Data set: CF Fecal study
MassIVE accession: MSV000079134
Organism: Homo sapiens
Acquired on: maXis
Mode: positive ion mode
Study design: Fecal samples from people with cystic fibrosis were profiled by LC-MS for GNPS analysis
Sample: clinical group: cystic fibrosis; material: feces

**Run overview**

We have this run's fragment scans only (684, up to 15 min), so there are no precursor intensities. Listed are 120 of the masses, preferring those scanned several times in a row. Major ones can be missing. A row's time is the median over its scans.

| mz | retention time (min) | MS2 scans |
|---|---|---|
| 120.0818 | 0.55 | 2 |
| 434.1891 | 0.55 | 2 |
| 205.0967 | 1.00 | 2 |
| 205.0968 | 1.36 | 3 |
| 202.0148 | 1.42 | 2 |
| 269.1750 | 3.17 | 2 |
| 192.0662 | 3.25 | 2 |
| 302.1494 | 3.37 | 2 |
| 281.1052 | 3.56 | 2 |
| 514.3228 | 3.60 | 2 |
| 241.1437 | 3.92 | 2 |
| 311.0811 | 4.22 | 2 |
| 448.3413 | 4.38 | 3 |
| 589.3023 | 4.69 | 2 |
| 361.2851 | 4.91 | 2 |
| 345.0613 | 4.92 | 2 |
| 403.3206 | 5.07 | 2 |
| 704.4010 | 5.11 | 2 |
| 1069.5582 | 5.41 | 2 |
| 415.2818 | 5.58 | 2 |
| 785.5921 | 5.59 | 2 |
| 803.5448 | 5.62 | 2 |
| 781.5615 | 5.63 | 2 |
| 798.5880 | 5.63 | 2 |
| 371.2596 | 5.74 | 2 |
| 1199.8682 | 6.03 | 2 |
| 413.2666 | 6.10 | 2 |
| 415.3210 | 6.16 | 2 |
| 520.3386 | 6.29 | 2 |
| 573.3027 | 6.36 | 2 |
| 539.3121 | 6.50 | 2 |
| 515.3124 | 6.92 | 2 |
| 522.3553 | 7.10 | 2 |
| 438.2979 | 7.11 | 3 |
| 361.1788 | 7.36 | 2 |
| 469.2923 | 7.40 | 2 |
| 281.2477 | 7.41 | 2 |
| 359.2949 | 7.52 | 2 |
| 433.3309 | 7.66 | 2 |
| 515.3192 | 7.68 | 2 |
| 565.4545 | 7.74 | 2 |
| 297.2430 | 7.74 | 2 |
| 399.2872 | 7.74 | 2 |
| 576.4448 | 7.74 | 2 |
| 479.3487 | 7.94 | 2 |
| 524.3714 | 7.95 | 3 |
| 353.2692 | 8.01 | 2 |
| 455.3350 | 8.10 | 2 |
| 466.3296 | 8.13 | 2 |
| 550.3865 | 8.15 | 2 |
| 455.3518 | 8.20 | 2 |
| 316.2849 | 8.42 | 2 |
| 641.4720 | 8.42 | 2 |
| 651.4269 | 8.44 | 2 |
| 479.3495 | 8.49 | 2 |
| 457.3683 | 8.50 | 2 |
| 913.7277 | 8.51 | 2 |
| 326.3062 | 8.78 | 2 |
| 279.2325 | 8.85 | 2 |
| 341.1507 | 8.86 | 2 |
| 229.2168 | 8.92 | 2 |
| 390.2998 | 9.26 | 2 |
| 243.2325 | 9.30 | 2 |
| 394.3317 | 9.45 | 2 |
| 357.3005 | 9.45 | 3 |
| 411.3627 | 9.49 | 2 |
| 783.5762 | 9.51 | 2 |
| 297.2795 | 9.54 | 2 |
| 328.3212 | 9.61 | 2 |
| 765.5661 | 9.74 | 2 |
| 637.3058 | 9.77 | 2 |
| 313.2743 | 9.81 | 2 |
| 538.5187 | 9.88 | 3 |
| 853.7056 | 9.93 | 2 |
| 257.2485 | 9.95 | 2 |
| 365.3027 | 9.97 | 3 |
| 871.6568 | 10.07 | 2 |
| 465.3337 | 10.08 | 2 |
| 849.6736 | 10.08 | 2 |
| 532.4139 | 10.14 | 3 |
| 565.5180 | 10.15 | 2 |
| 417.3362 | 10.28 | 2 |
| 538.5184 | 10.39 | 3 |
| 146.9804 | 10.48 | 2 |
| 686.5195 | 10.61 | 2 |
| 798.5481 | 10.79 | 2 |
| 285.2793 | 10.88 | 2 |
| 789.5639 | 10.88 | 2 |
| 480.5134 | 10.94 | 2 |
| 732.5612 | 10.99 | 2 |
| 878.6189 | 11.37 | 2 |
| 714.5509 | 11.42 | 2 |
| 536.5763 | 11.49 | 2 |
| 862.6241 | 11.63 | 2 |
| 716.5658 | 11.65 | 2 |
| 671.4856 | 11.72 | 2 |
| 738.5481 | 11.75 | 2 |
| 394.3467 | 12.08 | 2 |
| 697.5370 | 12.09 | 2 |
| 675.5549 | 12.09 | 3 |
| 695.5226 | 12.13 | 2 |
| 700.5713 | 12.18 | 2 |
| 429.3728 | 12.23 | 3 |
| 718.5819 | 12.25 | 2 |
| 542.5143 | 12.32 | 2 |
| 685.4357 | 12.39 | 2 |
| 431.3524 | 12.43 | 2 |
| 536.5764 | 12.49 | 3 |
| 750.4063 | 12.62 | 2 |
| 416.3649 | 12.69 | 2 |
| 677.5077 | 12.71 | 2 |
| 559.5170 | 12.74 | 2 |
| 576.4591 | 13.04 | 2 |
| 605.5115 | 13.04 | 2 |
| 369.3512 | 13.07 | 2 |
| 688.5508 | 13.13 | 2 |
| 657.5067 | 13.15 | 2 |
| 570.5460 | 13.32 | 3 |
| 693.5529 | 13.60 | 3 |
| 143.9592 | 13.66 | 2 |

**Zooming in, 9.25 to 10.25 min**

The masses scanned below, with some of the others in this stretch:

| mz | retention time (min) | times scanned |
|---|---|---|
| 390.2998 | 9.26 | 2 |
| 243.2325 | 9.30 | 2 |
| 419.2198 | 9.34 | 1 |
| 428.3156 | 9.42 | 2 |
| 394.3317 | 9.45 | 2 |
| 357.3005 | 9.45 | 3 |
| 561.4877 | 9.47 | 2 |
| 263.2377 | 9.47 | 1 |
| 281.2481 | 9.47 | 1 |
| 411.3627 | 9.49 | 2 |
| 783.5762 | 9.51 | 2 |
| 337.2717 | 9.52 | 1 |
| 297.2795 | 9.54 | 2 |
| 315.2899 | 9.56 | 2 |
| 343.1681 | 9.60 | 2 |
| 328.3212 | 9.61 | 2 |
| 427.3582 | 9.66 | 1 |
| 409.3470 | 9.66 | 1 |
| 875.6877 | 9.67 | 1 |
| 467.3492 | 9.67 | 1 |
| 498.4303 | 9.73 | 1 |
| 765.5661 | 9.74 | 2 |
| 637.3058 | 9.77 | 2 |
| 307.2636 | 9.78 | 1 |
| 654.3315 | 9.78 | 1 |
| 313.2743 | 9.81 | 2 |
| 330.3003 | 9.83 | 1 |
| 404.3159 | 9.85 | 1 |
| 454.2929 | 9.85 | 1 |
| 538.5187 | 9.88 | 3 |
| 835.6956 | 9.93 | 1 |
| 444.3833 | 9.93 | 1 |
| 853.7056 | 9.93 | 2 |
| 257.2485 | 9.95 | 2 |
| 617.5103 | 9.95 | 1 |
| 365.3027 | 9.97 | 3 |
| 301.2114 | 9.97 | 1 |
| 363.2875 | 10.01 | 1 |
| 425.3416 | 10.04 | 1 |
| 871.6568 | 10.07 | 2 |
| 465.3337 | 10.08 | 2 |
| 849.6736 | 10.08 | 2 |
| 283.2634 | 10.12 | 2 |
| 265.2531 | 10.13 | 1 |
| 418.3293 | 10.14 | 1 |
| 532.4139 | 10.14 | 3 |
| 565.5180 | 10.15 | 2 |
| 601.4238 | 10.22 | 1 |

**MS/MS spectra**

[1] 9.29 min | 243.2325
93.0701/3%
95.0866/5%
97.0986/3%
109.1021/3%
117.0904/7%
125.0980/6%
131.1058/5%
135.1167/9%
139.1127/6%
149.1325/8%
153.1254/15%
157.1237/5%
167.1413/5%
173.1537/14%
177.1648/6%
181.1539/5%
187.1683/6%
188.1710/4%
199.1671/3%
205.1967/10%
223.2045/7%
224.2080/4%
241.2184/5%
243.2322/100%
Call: Ion C15H31O2+, likely [M+H]+ of C15H30O2; structure open.

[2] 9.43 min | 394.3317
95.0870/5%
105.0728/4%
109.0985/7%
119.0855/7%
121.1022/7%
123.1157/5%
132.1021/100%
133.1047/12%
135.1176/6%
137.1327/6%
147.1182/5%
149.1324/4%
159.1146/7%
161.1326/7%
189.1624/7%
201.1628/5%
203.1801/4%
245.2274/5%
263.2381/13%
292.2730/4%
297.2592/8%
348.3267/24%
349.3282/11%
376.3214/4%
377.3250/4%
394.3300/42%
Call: Likely the lipid FA 18:2 amide of leucine (C24H43NO3, [M+H]+). (p = 0.70).
Assigned peaks:
119.0855 C9H11+
121.1022 C9H13+
132.1021 C6H14NO2+
135.1176 C10H15+
137.1327 C10H17+
161.1326 C12H17+
201.1628 C15H21+
203.1801 C15H23+
245.2274 C18H29+
263.2381 C18H31O+
297.2592 C22H33+
348.3267 C23H42NO+ loss of CH2O2
376.3214 C24H42NO2+ loss of H2O
394.3300 C24H44NO3+ (precursor)

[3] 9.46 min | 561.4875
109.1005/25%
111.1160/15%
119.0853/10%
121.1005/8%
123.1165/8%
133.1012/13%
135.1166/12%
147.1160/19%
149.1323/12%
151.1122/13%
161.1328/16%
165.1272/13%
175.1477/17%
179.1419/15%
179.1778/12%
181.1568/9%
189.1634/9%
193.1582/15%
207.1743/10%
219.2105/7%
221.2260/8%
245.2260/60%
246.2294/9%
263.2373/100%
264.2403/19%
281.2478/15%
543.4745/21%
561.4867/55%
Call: The ion is C36H65O4+. (p = 1.00). Likely class: Fatty Acyls.
Assigned peaks:
109.1005 C8H13+
111.1160 C8H15+
119.0853 C9H11+
121.1005 C9H13+
123.1165 C9H15+
133.1012 C10H13+
135.1166 C10H15+
147.1160 C11H15+
149.1323 C11H17+
151.1122 C10H15O+
161.1328 C12H17+
165.1272 C11H17O+
175.1477 C13H19+
189.1634 C14H21+
193.1582 C13H21O+
207.1743 C14H23O+
219.2105 C16H27+
221.2260 C16H29+
245.2260 C18H29+
263.2373 C18H31O+
281.2478 C18H33O2+
543.4745 C36H63O3+ loss of H2O
561.4867 C36H65O4+ (precursor)

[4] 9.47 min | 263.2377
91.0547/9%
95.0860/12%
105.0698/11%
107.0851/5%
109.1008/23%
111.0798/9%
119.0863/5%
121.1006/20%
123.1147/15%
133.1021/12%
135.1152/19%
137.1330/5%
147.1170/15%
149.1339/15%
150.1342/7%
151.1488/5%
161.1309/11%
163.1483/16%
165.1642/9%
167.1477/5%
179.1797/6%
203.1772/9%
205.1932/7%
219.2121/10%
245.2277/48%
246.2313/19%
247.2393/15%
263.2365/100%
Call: The ion is C18H31O+. (p = 1.00).
Assigned peaks:
91.0547 C7H7+
95.0860 C7H11+
105.0698 C8H9+
107.0851 C8H11+
109.1008 C8H13+
111.0798 C7H11O+
119.0863 C9H11+
121.1006 C9H13+
133.1021 C10H13+
137.1330 C10H17+
147.1170 C11H15+
151.1488 C11H19+
163.1483 C12H19+
165.1642 C12H21+ loss of C6H10O
179.1797 C13H23+ loss of C5H8O
219.2121 C16H27+ loss of C2H4O
245.2277 C18H29+ loss of H2O
263.2365 C18H31O+ (precursor)

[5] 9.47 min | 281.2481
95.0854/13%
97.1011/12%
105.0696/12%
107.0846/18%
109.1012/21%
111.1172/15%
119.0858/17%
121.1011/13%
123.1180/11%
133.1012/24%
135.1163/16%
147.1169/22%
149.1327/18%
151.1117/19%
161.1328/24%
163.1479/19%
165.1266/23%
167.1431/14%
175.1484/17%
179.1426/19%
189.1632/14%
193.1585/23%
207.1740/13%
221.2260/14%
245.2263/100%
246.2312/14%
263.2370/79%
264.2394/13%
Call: The ion is C18H33O2+. (p = 1.00). Likely class: Fatty Acyls.
Assigned peaks:
95.0854 C7H11+
97.1011 C7H13+
105.0696 C8H9+
107.0846 C8H11+
109.1012 C8H13+
111.1172 C8H15+
119.0858 C9H11+
121.1011 C9H13+
133.1012 C10H13+
135.1163 C10H15+
147.1169 C11H15+
149.1327 C11H17+
151.1117 C10H15O+
163.1479 C12H19+
165.1266 C11H17O+
167.1431 C11H19O+
179.1426 C12H19O+
193.1585 C13H21O+ loss of C5H12O
207.1740 C14H23O+ loss of C4H10O
221.2260 C16H29+ loss of C2H4O2
245.2263 C18H29+ loss of 2 H2O
263.2370 C18H31O+ loss of H2O

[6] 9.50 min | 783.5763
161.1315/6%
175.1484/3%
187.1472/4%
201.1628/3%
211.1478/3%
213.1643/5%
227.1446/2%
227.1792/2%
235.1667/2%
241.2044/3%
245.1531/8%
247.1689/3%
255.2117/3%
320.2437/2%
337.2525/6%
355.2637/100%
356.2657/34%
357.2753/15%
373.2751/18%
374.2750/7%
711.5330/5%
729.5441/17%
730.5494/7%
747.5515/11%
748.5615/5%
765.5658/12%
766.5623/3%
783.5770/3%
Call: [M+H]+ of C48H78O8; a weak lead is CC(CCC(=O)O)C1CCC2C3C(O)CC4CC(OC(=O)CCC(C)C5CCC6C7C(O)CC8CC(O)CCC8(C)C7CC(O)C56C)CCC4(C)C3CCC12C or something close to it. (p = 0.51).
Candidates for C48H78O8 [M+H]+, with the chance of each:
CC(CCC(=O)O)C1CCC2C3C(O)CC4CC(OC(=O)CCC(C)C5CCC6C7C(O)CC8CC(O)CCC8(C)C7CC(O)C56C)CCC4(C)C3CCC12C (24%)
CC(CCC(=O)OC1CCC2(C)C(C1)CC(O)C1C2CC(O)C2(C)C(C(C)CCC(=O)O)CCC12)C1CCC2C3CCC4CC(O)CCC4(C)C3CC(O)C12C (12%)
CC(CCC(=O)OC1CCC2(C)C(C1)CC(O)C1C2CC(O)C2(C)C(C(C)CCC(=O)O)CCC12)C1CCC2C3C(O)CC4CC(O)CCC4(C)C3CCC12C (7%)
none of these (57%)
Assigned peaks:
161.1315 C12H17+
187.1472 C14H19+
213.1643 C16H21+
245.1531 C16H21O2+
337.2525 C24H33O+
355.2637 C24H35O2+
373.2751 C24H37O3+
711.5330 C48H71O4+
729.5441 C48H73O5+ loss of 3 H2O
747.5515 C48H75O6+ loss of 2 H2O
765.5658 C48H77O7+ loss of H2O
783.5770 C48H79O8+ (precursor)

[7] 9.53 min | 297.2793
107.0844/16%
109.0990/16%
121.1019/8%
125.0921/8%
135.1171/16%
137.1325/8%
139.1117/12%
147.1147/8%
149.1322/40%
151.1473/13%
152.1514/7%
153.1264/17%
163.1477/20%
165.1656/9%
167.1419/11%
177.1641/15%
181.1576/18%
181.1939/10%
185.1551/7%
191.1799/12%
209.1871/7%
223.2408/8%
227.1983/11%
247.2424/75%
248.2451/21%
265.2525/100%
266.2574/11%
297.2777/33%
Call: Ion C19H37O2+, likely [M+H]+ of C19H36O2; structure open. (p = 0.93).
Assigned peaks:
121.1019 C9H13+
135.1171 C10H15+
137.1325 C10H17+
139.1117 C9H15O+
149.1322 C11H17+
151.1473 C11H19+
153.1264 C10H17O+
163.1477 C12H19+
181.1576 C12H21O+
223.2408 C16H31+ loss of C3H6O2
247.2424 C18H31+
265.2525 C18H33O+ loss of CH4O
297.2777 C19H37O2+ (precursor)

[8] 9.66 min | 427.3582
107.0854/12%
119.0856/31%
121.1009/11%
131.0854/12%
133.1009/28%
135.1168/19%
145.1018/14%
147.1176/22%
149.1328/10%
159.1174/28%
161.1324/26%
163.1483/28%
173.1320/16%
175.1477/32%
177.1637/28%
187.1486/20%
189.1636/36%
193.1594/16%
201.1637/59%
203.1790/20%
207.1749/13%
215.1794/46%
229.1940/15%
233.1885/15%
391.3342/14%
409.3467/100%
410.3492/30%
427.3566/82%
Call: The ion is C29H47O2+. (p = 1.00).
Assigned peaks:
107.0854 C8H11+
119.0856 C9H11+
121.1009 C9H13+
131.0854 C10H11+
133.1009 C10H13+
135.1168 C10H15+
145.1018 C11H13+
147.1176 C11H15+
149.1328 C11H17+
159.1174 C12H15+
161.1324 C12H17+
163.1483 C12H19+
173.1320 C13H17+
175.1477 C13H19+
177.1637 C13H21+
187.1486 C14H19+
189.1636 C14H21+
193.1594 C13H21O+
201.1637 C15H21+
203.1790 C15H23+
207.1749 C14H23O+
215.1794 C16H23+
229.1940 C17H25+
233.1885 C16H25O+
391.3342 C29H43+ loss of 2 H2O
409.3467 C29H45O+ loss of H2O
427.3566 C29H47O2+ (precursor)

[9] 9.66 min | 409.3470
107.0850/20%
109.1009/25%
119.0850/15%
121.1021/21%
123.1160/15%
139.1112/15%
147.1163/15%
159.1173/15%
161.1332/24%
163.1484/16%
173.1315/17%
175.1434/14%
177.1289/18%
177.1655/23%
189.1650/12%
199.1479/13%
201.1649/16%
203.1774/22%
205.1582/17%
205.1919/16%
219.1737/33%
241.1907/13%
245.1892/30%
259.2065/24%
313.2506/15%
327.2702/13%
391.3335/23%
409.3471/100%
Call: Level 4: C29H45O+.
Assigned peaks:
107.0850 C8H11+
109.1009 C8H13+
119.0850 C9H11+
121.1021 C9H13+
123.1160 C9H15+
139.1112 C9H15O+
147.1163 C11H15+
159.1173 C12H15+
161.1332 C12H17+
163.1484 C12H19+
173.1315 C13H17+
199.1479 C15H19+
201.1649 C15H21+
205.1582 C14H21O+
219.1737 C15H23O+
245.1892 C17H25O+
259.2065 C18H27O+
313.2506 C22H33O+ loss of C7H12
327.2702 C23H35O+ loss of C6H10
391.3335 C29H43+ loss of H2O
409.3471 C29H45O+ (precursor)

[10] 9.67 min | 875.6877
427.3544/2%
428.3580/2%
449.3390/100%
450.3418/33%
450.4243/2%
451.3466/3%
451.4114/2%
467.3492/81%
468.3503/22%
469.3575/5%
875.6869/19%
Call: Tentative composition C58H92NaO4+. This ion alone may not settle the call. (p = 0.83)

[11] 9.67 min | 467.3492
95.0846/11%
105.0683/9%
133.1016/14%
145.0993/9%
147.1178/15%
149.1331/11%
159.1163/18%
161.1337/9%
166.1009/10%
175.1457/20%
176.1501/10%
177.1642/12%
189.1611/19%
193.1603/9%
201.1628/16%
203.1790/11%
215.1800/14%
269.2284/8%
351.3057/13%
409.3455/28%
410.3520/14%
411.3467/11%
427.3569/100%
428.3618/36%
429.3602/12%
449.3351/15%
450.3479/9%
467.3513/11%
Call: Tentative composition C29H48NaO3+. This ion alone may not settle the call. (p = 0.83).
Assigned peaks:
95.0846 C7H11+
133.1016 C10H13+
147.1178 C11H15+
149.1331 C11H17+
159.1163 C12H15+
177.1642 C13H21+
201.1628 C15H21+
203.1790 C15H23+
215.1800 C16H23+
351.3057 C26H39+

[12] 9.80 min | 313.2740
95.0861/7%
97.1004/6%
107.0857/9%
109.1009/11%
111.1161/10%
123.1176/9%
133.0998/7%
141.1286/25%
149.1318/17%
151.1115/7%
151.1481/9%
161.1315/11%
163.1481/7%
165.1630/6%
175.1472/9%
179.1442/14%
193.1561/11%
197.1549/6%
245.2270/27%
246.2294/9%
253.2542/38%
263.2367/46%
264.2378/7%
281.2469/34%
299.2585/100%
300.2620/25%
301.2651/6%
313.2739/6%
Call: Ion C19H37O3+, likely [M+H]+ of C19H36O3; structure open. (p = 0.92). Likely class: Fatty Acyls.
Candidates for C19H36O3 [M+H]+, with the chance of each:
Methyl 10-oxooctadecanoate, CCCCCCCCC(=O)CCCCCCCCC(=O)OC (44%)
none of these (56%)
Assigned peaks:
95.0861 C7H11+
97.1004 C7H13+
107.0857 C8H11+
109.1009 C8H13+
111.1161 C8H15+
123.1176 C9H15+
149.1318 C11H17+
151.1115 C10H15O+
151.1481 C11H19+
161.1315 C12H17+
163.1481 C12H19+
165.1630 C12H21+
197.1549 C12H21O2+
245.2270 C18H29+
253.2542 C17H33O+ loss of C2H4O2
263.2367 C18H31O+
281.2469 C18H33O2+ loss of CH4O
299.2585 C18H35O3+ loss of CH2
313.2739 C19H37O3+ (precursor)

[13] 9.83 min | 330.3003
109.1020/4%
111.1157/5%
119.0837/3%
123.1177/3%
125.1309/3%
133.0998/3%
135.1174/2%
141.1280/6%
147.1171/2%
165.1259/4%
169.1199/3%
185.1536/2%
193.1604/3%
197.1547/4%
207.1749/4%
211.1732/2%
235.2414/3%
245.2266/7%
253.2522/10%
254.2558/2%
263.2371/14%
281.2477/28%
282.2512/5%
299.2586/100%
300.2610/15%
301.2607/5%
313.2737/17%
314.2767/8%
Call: Elutes with scan 12, and the two masses fit one molecule, C19H36O3, as [M+H]+ there and [M+NH4]+ here. The ion is then C19H40NO3+.
Candidates for C19H36O3 [M+NH4]+, with the chance of each:
Methyl 10-oxooctadecanoate, CCCCCCCCC(=O)CCCCCCCCC(=O)OC (26%)
Methyl 12-oxooctadecanoate, CCCCCCC(=O)CCCCCCCCCCC(=O)OC (5%)
Methyl 9-oxooctadecanoate, CCCCCCCCCC(=O)CCCCCCCC(=O)OC (3%)
none of these (66%)
Assigned peaks:
141.1280 C9H17O+
245.2266 C18H29+
253.2522 C17H33O+ loss of C2H7NO2
263.2371 C18H31O+
281.2477 C18H33O2+
299.2586 C18H35O3+ loss of CH5N
313.2737 C19H37O3+ loss of NH3

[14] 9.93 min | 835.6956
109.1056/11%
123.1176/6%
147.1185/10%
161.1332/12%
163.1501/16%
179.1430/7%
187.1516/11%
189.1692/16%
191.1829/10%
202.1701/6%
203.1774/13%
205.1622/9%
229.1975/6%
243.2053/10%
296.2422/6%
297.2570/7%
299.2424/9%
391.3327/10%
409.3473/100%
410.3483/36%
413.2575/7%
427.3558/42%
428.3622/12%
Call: Tentative composition C58H91O3+. This ion alone may not settle the call. (p = 0.73).
Assigned peaks:
123.1176 C9H15+
161.1332 C12H17+
179.1430 C12H19O+
297.2570 C22H33+
409.3473 C29H45O+
427.3558 C29H47O2+
428.3622 C29H48O2+•

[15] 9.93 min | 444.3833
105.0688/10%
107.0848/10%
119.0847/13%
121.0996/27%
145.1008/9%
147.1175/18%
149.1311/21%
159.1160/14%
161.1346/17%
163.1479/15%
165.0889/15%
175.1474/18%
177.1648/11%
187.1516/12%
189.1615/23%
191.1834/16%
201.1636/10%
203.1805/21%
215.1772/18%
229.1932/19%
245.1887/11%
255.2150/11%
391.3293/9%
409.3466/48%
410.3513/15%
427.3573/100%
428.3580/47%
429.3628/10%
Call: Tentative composition C29H50NO2+. (p = 0.80).
Assigned peaks:
107.0848 C8H11+
119.0847 C9H11+
145.1008 C11H13+
147.1175 C11H15+
159.1160 C12H15+
163.1479 C12H19+
175.1474 C13H19+
177.1648 C13H21+
201.1636 C15H21+
203.1805 C15H23+
245.1887 C17H25O+
409.3466 C29H45O+ loss of H2O + NH3
427.3573 C29H47O2+ loss of NH3

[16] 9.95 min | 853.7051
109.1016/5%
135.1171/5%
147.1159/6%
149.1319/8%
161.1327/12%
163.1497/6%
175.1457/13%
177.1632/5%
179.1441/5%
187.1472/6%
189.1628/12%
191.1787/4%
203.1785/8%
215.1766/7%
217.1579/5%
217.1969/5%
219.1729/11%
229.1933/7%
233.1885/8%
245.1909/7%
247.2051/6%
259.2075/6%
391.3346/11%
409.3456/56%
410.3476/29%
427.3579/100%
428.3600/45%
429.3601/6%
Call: Tentative composition C58H93O4+. (p = 0.90).
Assigned peaks:
109.1016 C8H13+
135.1171 C10H15+
147.1159 C11H15+
149.1319 C11H17+
161.1327 C12H17+
177.1632 C13H21+
179.1441 C12H19O+
187.1472 C14H19+
189.1628 C14H21+
191.1787 C14H23+
203.1785 C15H23+
217.1579 C15H21O+
245.1909 C17H25O+
247.2051 C17H27O+
391.3346 C29H43+
409.3456 C29H45O+
427.3579 C29H47O2+

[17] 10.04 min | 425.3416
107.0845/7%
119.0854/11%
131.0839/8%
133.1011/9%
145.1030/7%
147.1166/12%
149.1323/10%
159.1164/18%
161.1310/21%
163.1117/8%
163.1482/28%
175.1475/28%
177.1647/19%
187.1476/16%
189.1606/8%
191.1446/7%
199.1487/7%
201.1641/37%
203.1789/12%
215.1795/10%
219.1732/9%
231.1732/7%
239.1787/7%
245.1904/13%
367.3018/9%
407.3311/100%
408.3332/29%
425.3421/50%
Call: The ion is C29H45O2+. (p = 1.00).
Assigned peaks:
107.0845 C8H11+
119.0854 C9H11+
133.1011 C10H13+
147.1166 C11H15+
149.1323 C11H17+
159.1164 C12H15+
163.1117 C11H15O+
163.1482 C12H19+
175.1475 C13H19+
177.1647 C13H21+
187.1476 C14H19+
199.1487 C15H19+
201.1641 C15H21+
203.1789 C15H23+
215.1795 C16H23+
219.1732 C15H23O+
231.1732 C16H23O+
239.1787 C18H23+
245.1904 C17H25O+
367.3018 C26H39O+ loss of C3H6O
407.3311 C29H43O+ loss of H2O
425.3421 C29H45O2+ (precursor)

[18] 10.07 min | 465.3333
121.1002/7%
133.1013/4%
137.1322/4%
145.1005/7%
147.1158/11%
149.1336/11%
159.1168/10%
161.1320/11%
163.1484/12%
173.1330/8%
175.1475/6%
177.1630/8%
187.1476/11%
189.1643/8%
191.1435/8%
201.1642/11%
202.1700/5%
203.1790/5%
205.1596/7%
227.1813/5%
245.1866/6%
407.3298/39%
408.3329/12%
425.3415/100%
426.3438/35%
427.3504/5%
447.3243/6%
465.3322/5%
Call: Low-mass fragments fit 173.1330 C13H17+, 163.1484 C12H19+, 161.1320 C12H17+, 159.1168 C12H15+, 145.1005 C11H13+. No formula scored well. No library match.

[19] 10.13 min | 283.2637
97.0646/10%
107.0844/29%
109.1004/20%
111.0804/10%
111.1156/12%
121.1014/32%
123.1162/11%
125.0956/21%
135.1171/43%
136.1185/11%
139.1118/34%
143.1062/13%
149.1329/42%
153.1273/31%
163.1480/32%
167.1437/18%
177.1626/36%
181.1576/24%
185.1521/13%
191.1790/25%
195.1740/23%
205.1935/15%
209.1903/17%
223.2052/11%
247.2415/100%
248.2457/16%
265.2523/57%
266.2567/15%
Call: The ion is C18H35O2+. (p = 1.00).
Assigned peaks:
97.0646 C6H9O+
109.1004 C8H13+
111.0804 C7H11O+
121.1014 C9H13+
123.1162 C9H15+
125.0956 C8H13O+
135.1171 C10H15+
139.1118 C9H15O+
143.1062 C8H15O2+
149.1329 C11H17+
153.1273 C10H17O+
167.1437 C11H19O+
181.1576 C12H21O+
195.1740 C13H23O+ loss of C5H12O
209.1903 C14H25O+ loss of C4H10O
223.2052 C15H27O+ loss of C3H8O
247.2415 C18H31+ loss of 2 H2O
265.2523 C18H33O+ loss of H2O

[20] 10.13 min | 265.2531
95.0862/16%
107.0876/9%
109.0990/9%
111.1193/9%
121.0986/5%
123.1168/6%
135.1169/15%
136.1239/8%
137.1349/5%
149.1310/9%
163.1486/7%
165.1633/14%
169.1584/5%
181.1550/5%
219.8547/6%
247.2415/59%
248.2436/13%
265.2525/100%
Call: The ion is C18H33O+. (p = 1.00).
Assigned peaks:
95.0862 C7H11+
123.1168 C9H15+
135.1169 C10H15+
163.1486 C12H19+
165.1633 C12H21+
169.1584 C11H21O+ loss of C7H12
247.2415 C18H31+ loss of H2O
265.2525 C18H33O+ (precursor)

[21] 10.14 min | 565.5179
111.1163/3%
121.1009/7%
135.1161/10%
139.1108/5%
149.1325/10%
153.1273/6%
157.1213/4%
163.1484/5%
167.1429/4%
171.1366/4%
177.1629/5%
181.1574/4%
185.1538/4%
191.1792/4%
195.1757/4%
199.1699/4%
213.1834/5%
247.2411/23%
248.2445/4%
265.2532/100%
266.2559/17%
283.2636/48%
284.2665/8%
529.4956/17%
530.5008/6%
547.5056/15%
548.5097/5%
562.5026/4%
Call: The ion is C36H69O4+. (p = 1.00). Likely class: Fatty Acyls.
Assigned peaks:
121.1009 C9H13+
135.1161 C10H15+
139.1108 C9H15O+
149.1325 C11H17+
153.1273 C10H17O+
163.1484 C12H19+
167.1429 C11H19O+
177.1629 C13H21+
199.1699 C12H23O2+
247.2411 C18H31+
265.2532 C18H33O+
283.2636 C18H35O2+
529.4956 C36H65O2+ loss of 2 H2O
547.5056 C36H67O3+ loss of H2O

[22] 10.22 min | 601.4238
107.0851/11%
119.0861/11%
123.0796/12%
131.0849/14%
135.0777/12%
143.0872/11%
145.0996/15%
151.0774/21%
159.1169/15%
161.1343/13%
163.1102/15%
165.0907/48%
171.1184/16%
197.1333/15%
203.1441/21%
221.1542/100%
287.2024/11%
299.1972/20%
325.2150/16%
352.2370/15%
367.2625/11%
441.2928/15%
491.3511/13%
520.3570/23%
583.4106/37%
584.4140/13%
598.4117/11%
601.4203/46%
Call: The ion is C40H57O4+. (p = 0.97). Likely class: Prenol lipids.
Assigned peaks:
107.0851 C8H11+
119.0861 C9H11+
123.0796 C8H11O+
131.0849 C10H11+
159.1169 C12H15+
165.0907 C10H13O2+
197.1333 C15H17+
203.1441 C14H19O+
221.1542 C14H21O2+
287.2024 C19H27O2+
325.2150 C22H29O2+
367.2625 C25H35O2+
491.3511 C33H47O3+
520.3570 C34H48O4+•

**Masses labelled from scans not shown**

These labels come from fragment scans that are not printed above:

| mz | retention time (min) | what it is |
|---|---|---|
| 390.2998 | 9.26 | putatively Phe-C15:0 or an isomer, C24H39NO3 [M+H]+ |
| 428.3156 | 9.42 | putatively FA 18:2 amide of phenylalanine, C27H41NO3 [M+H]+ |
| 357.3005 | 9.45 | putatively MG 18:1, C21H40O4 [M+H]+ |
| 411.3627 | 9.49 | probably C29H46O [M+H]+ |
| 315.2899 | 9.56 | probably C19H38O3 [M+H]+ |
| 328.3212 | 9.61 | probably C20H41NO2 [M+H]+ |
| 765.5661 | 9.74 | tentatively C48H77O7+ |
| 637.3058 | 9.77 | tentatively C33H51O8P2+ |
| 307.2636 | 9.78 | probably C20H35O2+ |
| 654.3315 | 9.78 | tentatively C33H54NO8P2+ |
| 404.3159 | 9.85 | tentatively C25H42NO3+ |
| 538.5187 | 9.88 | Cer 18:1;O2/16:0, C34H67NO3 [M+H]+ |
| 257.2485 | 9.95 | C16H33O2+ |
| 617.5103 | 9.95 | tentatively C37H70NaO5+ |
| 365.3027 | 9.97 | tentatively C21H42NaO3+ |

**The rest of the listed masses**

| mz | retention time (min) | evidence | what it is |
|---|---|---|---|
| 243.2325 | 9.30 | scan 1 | probably C15H30O2 [M+H]+ |
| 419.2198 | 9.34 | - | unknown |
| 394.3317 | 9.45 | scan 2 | likely FA 18:2 amide of leucine, C24H43NO3 [M+H]+ |
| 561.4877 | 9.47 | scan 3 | C36H65O4+ |
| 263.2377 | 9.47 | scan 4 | C18H31O+ |
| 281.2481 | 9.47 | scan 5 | C18H33O2+ |
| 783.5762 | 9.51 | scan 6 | tentatively CC(CCC(=O)O)C1CCC2C3C(O)CC4CC(OC(=O)CCC(C)C5CCC6C7C(O)CC8CC(O)CCC8(C)C7CC(O)C56C)CCC4(C)C3CCC12C or an isomer, C48H78O8 [M+H]+ |
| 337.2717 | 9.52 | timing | probably [M+Na]+ of the molecule that gives 315.2899 (C19H38O3) |
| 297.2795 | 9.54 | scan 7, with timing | probably [M+H-H2O]+ of the molecule that gives 315.2899 (C19H38O3) |
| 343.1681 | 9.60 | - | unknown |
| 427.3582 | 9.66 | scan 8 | C29H47O2+ |
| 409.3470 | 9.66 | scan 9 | C29H45O+ |
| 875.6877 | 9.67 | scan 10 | tentatively C58H92NaO4+ |
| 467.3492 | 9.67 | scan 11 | tentatively C29H48NaO3+ |
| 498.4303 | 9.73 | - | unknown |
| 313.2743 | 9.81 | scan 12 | probably C19H36O3 [M+H]+ |
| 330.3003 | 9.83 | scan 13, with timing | probably [M+NH4]+ of the molecule that gives 313.2743 (C19H36O3) |
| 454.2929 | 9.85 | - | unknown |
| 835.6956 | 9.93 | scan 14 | tentatively C58H91O3+ |
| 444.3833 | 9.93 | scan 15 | tentatively C29H50NO2+ |
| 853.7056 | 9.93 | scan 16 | tentatively C58H93O4+ |
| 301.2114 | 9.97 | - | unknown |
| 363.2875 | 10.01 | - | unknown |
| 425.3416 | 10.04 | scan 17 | C29H45O2+ |
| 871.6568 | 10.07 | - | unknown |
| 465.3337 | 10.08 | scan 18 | unknown |
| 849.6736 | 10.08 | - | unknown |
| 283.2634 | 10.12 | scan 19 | C18H35O2+ |
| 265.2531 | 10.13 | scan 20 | C18H33O+ |
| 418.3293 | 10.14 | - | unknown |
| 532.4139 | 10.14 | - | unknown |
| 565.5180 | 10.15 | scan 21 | C36H69O4+ |
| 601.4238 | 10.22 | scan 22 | C40H57O4+ |

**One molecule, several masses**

- At 9.56 min, 3 masses probably come from one molecule, C19H38O3: 315.2899 [M+H]+, 337.2717 [M+Na]+ and 297.2795 [M+H-H2O]+.
- At 9.81 min, 2 masses probably come from one molecule, C19H36O3: 313.2743 [M+H]+ and 330.3003 [M+NH4]+.